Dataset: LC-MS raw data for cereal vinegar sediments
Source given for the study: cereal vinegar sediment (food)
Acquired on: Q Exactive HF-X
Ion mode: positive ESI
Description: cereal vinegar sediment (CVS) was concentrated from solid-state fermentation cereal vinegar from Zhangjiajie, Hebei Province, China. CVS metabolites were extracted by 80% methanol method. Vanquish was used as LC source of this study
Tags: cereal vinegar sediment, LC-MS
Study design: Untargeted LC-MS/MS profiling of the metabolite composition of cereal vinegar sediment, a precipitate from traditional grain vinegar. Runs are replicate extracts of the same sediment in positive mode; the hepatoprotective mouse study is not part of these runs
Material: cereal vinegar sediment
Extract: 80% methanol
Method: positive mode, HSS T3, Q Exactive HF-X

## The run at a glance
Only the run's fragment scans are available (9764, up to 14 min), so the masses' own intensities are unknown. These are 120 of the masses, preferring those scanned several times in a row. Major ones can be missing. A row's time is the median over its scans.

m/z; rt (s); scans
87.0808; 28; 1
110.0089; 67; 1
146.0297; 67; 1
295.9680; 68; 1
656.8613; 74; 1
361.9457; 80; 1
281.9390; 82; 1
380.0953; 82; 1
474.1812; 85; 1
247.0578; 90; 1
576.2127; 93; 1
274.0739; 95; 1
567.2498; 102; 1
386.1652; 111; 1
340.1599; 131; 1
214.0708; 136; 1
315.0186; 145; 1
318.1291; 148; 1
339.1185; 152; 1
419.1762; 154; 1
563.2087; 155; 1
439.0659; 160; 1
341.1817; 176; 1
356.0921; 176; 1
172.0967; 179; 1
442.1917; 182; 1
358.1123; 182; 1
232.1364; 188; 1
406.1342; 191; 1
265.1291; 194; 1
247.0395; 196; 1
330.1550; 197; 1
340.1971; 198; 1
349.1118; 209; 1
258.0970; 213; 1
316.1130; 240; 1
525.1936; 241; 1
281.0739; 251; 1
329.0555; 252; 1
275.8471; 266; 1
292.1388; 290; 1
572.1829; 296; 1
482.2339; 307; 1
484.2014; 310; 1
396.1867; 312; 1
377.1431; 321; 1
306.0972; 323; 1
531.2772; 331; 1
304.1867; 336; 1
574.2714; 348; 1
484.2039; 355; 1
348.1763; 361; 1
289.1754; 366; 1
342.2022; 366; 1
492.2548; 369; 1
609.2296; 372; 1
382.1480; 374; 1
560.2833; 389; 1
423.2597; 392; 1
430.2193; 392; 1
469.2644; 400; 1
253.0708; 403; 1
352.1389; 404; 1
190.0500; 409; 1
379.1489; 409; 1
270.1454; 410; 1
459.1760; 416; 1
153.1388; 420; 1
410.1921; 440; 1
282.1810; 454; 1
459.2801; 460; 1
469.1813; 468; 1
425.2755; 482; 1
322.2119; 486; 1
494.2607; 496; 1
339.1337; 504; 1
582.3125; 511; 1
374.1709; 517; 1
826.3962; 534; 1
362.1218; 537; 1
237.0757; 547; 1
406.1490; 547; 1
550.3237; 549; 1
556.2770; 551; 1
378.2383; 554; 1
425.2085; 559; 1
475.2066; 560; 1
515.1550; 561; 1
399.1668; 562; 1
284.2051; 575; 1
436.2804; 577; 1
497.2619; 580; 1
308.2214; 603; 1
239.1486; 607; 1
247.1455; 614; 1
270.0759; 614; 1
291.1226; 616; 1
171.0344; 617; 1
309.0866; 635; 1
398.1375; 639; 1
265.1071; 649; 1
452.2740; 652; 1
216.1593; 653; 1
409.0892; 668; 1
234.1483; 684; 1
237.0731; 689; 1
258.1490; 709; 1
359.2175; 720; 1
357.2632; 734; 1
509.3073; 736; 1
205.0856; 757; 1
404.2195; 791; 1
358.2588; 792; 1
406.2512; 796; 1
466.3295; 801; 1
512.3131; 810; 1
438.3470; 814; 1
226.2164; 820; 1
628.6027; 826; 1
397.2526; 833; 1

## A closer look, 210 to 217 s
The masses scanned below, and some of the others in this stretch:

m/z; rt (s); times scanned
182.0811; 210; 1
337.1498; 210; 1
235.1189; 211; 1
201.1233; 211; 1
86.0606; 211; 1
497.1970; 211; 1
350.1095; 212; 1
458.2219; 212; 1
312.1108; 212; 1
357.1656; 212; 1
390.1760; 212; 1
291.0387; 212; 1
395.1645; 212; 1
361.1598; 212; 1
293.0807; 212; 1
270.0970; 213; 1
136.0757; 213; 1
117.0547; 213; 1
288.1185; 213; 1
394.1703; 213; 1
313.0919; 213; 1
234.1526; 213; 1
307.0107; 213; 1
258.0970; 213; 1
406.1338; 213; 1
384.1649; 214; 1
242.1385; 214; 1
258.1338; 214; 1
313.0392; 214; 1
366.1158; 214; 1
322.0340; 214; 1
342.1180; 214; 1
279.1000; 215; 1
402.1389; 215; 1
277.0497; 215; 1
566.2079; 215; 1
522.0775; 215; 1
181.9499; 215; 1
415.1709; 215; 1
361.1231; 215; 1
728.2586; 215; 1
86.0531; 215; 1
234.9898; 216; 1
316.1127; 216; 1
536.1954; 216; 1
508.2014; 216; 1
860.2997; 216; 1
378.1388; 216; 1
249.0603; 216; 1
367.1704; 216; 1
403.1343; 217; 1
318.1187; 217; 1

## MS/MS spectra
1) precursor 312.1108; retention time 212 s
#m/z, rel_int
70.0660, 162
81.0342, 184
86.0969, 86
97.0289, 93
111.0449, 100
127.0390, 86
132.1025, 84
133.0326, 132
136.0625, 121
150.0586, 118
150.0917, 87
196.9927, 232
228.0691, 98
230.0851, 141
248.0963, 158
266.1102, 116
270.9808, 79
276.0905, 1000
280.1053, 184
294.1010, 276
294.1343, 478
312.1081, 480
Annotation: Mass differences fit H2O to 294.1010, 2 H2O to 276.0905, CH2O2 + H2O to 248.0963, C6H10O5 to 150.0586. Small ions: 136.0625 C5H6N5+, 111.0449 C6H7O2+, 97.0289 C5H5O2+, 81.0342 C5H5O+, 70.0660 C4H8N+. Formula: undetermined. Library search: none.

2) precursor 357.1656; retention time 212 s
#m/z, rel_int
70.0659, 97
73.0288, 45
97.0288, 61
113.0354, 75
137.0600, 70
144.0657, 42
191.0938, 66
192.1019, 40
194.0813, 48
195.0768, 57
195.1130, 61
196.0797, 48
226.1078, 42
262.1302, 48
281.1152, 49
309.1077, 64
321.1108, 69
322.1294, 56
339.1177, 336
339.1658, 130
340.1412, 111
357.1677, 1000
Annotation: Mass differences fit NH3 to 340.1412, H2O + NH3 to 322.1294, C6H10O5 to 195.1130. Best ion formula, uncertain: C16H25N2O7+. A better scan would help confirm this. Estimated probability 0.67.

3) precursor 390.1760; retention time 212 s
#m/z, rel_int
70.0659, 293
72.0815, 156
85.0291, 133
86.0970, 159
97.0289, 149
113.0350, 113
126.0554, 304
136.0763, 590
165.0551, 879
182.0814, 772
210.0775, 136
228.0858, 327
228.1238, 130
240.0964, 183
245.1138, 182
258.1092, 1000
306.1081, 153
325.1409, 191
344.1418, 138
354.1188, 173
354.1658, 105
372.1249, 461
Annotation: Mass differences fit C6H10O5 to 228.1238. Small ions: 136.0763 C8H10NO+, 126.0554 C6H8NO2+, 86.0970 C5H12N+, 72.0815 C4H10N+, 70.0659 C4H8N+. Formula: undetermined. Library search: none.

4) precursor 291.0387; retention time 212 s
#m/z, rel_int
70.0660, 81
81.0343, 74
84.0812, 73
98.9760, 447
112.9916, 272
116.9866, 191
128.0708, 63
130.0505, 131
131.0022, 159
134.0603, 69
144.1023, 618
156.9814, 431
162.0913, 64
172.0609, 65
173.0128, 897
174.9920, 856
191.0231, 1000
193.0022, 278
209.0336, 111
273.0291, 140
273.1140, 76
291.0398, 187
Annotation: Likely metal adduct ion. Estimated probability 0.60.

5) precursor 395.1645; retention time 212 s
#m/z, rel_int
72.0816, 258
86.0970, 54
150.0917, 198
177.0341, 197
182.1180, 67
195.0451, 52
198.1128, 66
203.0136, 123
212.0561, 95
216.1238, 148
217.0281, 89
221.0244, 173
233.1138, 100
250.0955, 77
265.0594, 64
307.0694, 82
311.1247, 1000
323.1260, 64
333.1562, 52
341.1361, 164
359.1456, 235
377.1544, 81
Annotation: Fragments: 359.1456 C15H23N2O8+, 311.1247 C14H19N2O6+, 72.0816 C4H10N+. C15H27N2O10+; most likely C15H26N2O10 as [M+H]+. No structure assigned. Estimated probability 0.99. Class: Carboxylic acids and derivatives.

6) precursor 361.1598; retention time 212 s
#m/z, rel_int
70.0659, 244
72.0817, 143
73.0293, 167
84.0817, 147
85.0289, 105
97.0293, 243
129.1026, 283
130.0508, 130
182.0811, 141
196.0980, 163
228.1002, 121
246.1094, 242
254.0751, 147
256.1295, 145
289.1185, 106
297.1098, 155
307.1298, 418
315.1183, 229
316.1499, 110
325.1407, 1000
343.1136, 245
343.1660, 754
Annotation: Mass differences fit 2 H2O to 325.1407, 3 H2O to 307.1298. Small ions: 129.1026 C6H13N2O+, 97.0293 C5H5O2+, 84.0817 C5H10N+, 73.0293 C3H5O2+, 70.0659 C4H8N+. Formula: undetermined. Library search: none.

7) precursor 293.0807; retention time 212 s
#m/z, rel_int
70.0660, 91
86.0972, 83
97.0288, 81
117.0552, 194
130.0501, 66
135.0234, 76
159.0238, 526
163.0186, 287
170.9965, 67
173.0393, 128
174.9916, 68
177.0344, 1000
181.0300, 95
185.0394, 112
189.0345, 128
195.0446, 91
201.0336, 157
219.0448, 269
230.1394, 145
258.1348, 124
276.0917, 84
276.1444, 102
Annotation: Best ion formula, uncertain: C18H13O4+. Estimated probability 0.87.

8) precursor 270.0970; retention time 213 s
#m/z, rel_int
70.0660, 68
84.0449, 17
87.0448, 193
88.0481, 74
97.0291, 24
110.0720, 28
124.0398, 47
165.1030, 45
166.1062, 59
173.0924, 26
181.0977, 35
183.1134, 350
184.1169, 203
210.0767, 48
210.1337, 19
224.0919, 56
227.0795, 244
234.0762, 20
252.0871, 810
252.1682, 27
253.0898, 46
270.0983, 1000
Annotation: Fragment formulas: 252.0871 C12H14NO5+, 87.0448 C4H7O2+, 70.0660 C4H8N+. C12H16NO6+; most likely C12H15NO6 as [M+H]+. No structure assigned. Estimated probability 0.98. Class: Carboxylic acids and derivatives.

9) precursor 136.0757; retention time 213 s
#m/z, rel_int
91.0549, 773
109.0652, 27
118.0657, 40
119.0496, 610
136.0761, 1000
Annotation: Ion formula C8H10NO+; adduct and structure open. Possibly formed in the source. Estimated probability 1.00.

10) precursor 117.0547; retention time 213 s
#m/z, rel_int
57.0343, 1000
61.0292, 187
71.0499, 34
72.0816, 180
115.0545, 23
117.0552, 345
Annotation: Ion formula C5H9O3+; adduct and structure open. Estimated probability 1.00.

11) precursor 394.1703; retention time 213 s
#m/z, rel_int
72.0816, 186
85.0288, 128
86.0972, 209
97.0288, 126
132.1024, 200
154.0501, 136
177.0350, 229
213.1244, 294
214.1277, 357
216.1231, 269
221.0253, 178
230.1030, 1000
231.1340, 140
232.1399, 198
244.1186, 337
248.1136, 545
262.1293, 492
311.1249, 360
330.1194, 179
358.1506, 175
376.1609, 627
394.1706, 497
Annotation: Mass differences fit H2O to 376.1609, 2 H2O to 358.1506, C5H8O4 to 262.1293, C6H10O4 to 248.1136. Peaks explained: 376.1609 C16H26NO9+, 262.1293 C11H20NO6+, 248.1136 C10H18NO6+, 230.1030 C10H16NO5+. Best ion formula, uncertain: C16H28NO10+. Estimated probability 0.75.

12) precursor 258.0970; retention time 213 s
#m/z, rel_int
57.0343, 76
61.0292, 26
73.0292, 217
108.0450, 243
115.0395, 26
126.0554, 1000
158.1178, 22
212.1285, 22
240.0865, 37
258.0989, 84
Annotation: Peaks explained: 126.0554 C6H8NO2+, 108.0450 C6H6NO+. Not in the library, but it fragments like 5-Methyluridine (Cc1cn(C2OC(CO)C(O)C2O)c(=O)[nH]c1=O) offset by -0.9952 = +CH -N. Likely C11H15NO6, observed as [M+H]+. The scaffold is a hypothesis.

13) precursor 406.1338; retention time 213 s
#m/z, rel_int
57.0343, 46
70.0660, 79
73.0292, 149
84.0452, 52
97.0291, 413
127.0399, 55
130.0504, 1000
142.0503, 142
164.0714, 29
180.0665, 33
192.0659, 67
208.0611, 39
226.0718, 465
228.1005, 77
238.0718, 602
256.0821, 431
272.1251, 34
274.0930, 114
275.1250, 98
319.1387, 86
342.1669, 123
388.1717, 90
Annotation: Fragments: 256.0821 C11H14NO6+, 238.0718 C11H12NO5+, 226.0718 C10H12NO5+, 130.0504 C5H8NO3+. Ion formula C16H24NO11+; adduct and structure open. Estimated probability 0.95.

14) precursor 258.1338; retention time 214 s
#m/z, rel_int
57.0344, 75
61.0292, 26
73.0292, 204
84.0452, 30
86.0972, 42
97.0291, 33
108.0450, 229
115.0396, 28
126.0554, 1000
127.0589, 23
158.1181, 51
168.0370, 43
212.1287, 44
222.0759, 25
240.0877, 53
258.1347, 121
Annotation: Fragments: 212.1287 C11H18NO3+, 158.1181 C8H16NO2+, 126.0554 C6H8NO2+, 108.0450 C6H6NO+, 73.0292 C3H5O2+, 57.0344 C3H5O+. Ion formula C12H20NO5+; adduct and structure open. Estimated probability 1.00.

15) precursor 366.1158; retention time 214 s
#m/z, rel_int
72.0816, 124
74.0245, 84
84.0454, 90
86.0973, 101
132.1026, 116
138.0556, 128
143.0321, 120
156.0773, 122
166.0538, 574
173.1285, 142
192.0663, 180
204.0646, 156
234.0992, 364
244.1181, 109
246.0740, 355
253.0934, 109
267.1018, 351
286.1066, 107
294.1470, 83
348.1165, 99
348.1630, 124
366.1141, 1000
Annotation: Mass differences fit C6H10O5 to 204.0646. Small ions: 156.0773 C6H10N3O2+, 138.0556 C7H8NO2+, 132.1026 C6H14NO2+, 86.0973 C5H12N+, 72.0816 C4H10N+. Formula candidates: C13H16N7O6+, score 0.12. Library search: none.

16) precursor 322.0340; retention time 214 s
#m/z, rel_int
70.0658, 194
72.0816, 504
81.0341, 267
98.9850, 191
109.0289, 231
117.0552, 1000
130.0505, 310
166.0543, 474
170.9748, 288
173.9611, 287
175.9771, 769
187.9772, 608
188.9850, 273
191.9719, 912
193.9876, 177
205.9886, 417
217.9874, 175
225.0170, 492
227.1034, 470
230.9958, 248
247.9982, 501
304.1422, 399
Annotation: Mass differences fit C6H10O4 to 175.9771. Small ions: 130.0505 C5H8NO3+, 117.0552 C5H9O3+, 109.0289 C6H5O2+, 81.0341 C5H5O+, 72.0816 C4H10N+. Formula candidates: C9H12N3O8S+, score 0.77. Top candidate: [M+H]+ of C9H11N3O8S. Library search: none.

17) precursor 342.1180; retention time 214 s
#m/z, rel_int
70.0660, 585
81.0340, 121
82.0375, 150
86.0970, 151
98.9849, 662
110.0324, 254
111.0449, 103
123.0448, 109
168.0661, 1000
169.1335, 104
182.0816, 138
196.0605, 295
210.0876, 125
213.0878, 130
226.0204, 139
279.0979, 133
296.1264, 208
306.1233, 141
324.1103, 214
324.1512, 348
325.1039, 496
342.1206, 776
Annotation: Mass differences fit H2O to 324.1103, C6H10O4 to 196.0605. Small ions: 168.0661 C8H10NO3+, 123.0448 C7H7O2+, 86.0970 C5H12N+, 81.0340 C5H5O+, 70.0660 C4H8N+. Formula: undetermined. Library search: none.

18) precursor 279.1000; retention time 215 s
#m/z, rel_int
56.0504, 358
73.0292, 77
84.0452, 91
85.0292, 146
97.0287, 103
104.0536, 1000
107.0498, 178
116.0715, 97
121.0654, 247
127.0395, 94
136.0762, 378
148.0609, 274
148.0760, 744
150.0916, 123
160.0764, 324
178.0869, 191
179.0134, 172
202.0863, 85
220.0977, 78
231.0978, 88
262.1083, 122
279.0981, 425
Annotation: Small ions: 150.0916 C9H12NO+, 136.0762 C8H10NO+, 121.0654 C8H9O+, 107.0498 C7H7O+, 85.0292 C4H5O2+. Formula candidates: C10H19N2O5S+, score 0.46. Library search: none.

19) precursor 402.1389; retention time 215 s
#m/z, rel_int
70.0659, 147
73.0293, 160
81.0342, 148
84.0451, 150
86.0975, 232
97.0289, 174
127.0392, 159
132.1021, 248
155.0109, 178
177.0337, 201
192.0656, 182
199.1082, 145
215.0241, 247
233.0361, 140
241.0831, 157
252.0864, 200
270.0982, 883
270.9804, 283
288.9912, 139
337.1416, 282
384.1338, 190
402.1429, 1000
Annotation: Ion formula C17H24NO10+; adduct and structure open. Another ion of the same compound would help confirm this. Estimated probability 0.95.

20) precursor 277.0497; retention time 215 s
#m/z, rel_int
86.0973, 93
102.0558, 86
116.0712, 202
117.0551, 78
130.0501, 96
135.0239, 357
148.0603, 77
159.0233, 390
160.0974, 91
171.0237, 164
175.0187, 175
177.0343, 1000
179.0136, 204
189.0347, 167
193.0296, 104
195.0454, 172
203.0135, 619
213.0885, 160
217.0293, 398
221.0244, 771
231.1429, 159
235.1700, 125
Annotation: Likely metal adduct ion. Estimated probability 0.55.

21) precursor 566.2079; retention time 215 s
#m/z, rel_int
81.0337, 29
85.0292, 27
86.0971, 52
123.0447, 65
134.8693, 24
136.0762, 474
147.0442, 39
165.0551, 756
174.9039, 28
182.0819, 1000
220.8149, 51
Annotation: Assigned ions: 182.0819 C9H12NO3+, 165.0551 C9H9O3+. Level 4: C23H36NO15+.

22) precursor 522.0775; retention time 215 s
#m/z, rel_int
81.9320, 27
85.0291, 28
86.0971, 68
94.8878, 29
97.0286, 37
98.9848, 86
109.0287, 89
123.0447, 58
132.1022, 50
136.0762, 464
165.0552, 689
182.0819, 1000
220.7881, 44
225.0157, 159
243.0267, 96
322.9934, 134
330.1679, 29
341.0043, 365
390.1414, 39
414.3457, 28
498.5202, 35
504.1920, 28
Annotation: Small ions: 136.0762 C8H10NO+, 123.0447 C7H7O2+, 109.0287 C6H5O2+, 86.0971 C5H12N+. Formula candidates: C24H16N3O11+, score 0.42. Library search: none.

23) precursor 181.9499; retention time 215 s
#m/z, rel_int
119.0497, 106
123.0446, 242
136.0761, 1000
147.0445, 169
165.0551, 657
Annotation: Formula: undetermined. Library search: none.

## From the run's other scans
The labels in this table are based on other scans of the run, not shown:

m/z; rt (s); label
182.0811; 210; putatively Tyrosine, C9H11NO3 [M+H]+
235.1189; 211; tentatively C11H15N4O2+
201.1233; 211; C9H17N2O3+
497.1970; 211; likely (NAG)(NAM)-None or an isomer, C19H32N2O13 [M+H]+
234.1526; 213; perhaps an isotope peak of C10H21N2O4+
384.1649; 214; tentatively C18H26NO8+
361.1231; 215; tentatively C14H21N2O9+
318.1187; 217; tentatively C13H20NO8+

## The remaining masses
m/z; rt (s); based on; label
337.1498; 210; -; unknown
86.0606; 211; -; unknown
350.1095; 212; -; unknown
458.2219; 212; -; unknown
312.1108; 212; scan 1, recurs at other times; unknown (perhaps background, or a peak's tail)
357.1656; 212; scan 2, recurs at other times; tentatively C16H25N2O7+ (perhaps background, or a peak's tail)
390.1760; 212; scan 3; unknown
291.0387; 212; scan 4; probably a metal adduct ion
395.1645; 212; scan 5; probably C15H26N2O10 [M+H]+
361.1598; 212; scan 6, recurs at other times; unknown (perhaps background, or a peak's tail)
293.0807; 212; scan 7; tentatively C18H13O4+
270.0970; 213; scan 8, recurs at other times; probably C12H15NO6 [M+H]+ (perhaps background, or a peak's tail)
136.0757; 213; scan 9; C8H10NO+
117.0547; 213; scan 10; C5H9O3+
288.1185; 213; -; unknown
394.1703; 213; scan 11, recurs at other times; tentatively C16H28NO10+ (perhaps background, or a peak's tail)
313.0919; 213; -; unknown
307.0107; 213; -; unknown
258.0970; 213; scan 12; probably C11H15NO6 [M+H]+
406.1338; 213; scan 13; C16H24NO11+
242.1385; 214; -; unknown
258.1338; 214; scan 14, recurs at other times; C12H20NO5+ (perhaps background, or a peak's tail)
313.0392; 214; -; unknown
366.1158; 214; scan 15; unknown
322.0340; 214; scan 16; unknown
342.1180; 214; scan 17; unknown
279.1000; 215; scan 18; unknown
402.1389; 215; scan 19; probably C17H24NO10+
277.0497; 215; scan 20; probably a metal adduct ion
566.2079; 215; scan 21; C23H36NO15+
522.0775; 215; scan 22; unknown
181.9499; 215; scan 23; unknown
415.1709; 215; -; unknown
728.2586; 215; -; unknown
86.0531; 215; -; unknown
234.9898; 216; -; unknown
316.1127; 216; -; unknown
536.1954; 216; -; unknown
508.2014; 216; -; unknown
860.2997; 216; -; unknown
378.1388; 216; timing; probably [M+H-NH3]+ of the molecule that gives 395.1645 (C15H26N2O10)
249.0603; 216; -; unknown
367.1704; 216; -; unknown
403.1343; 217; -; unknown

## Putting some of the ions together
- At 212 s, 2 masses probably come from one molecule, C15H26N2O10: 395.1645 [M+H]+ and 378.1388 [M+H-NH3]+.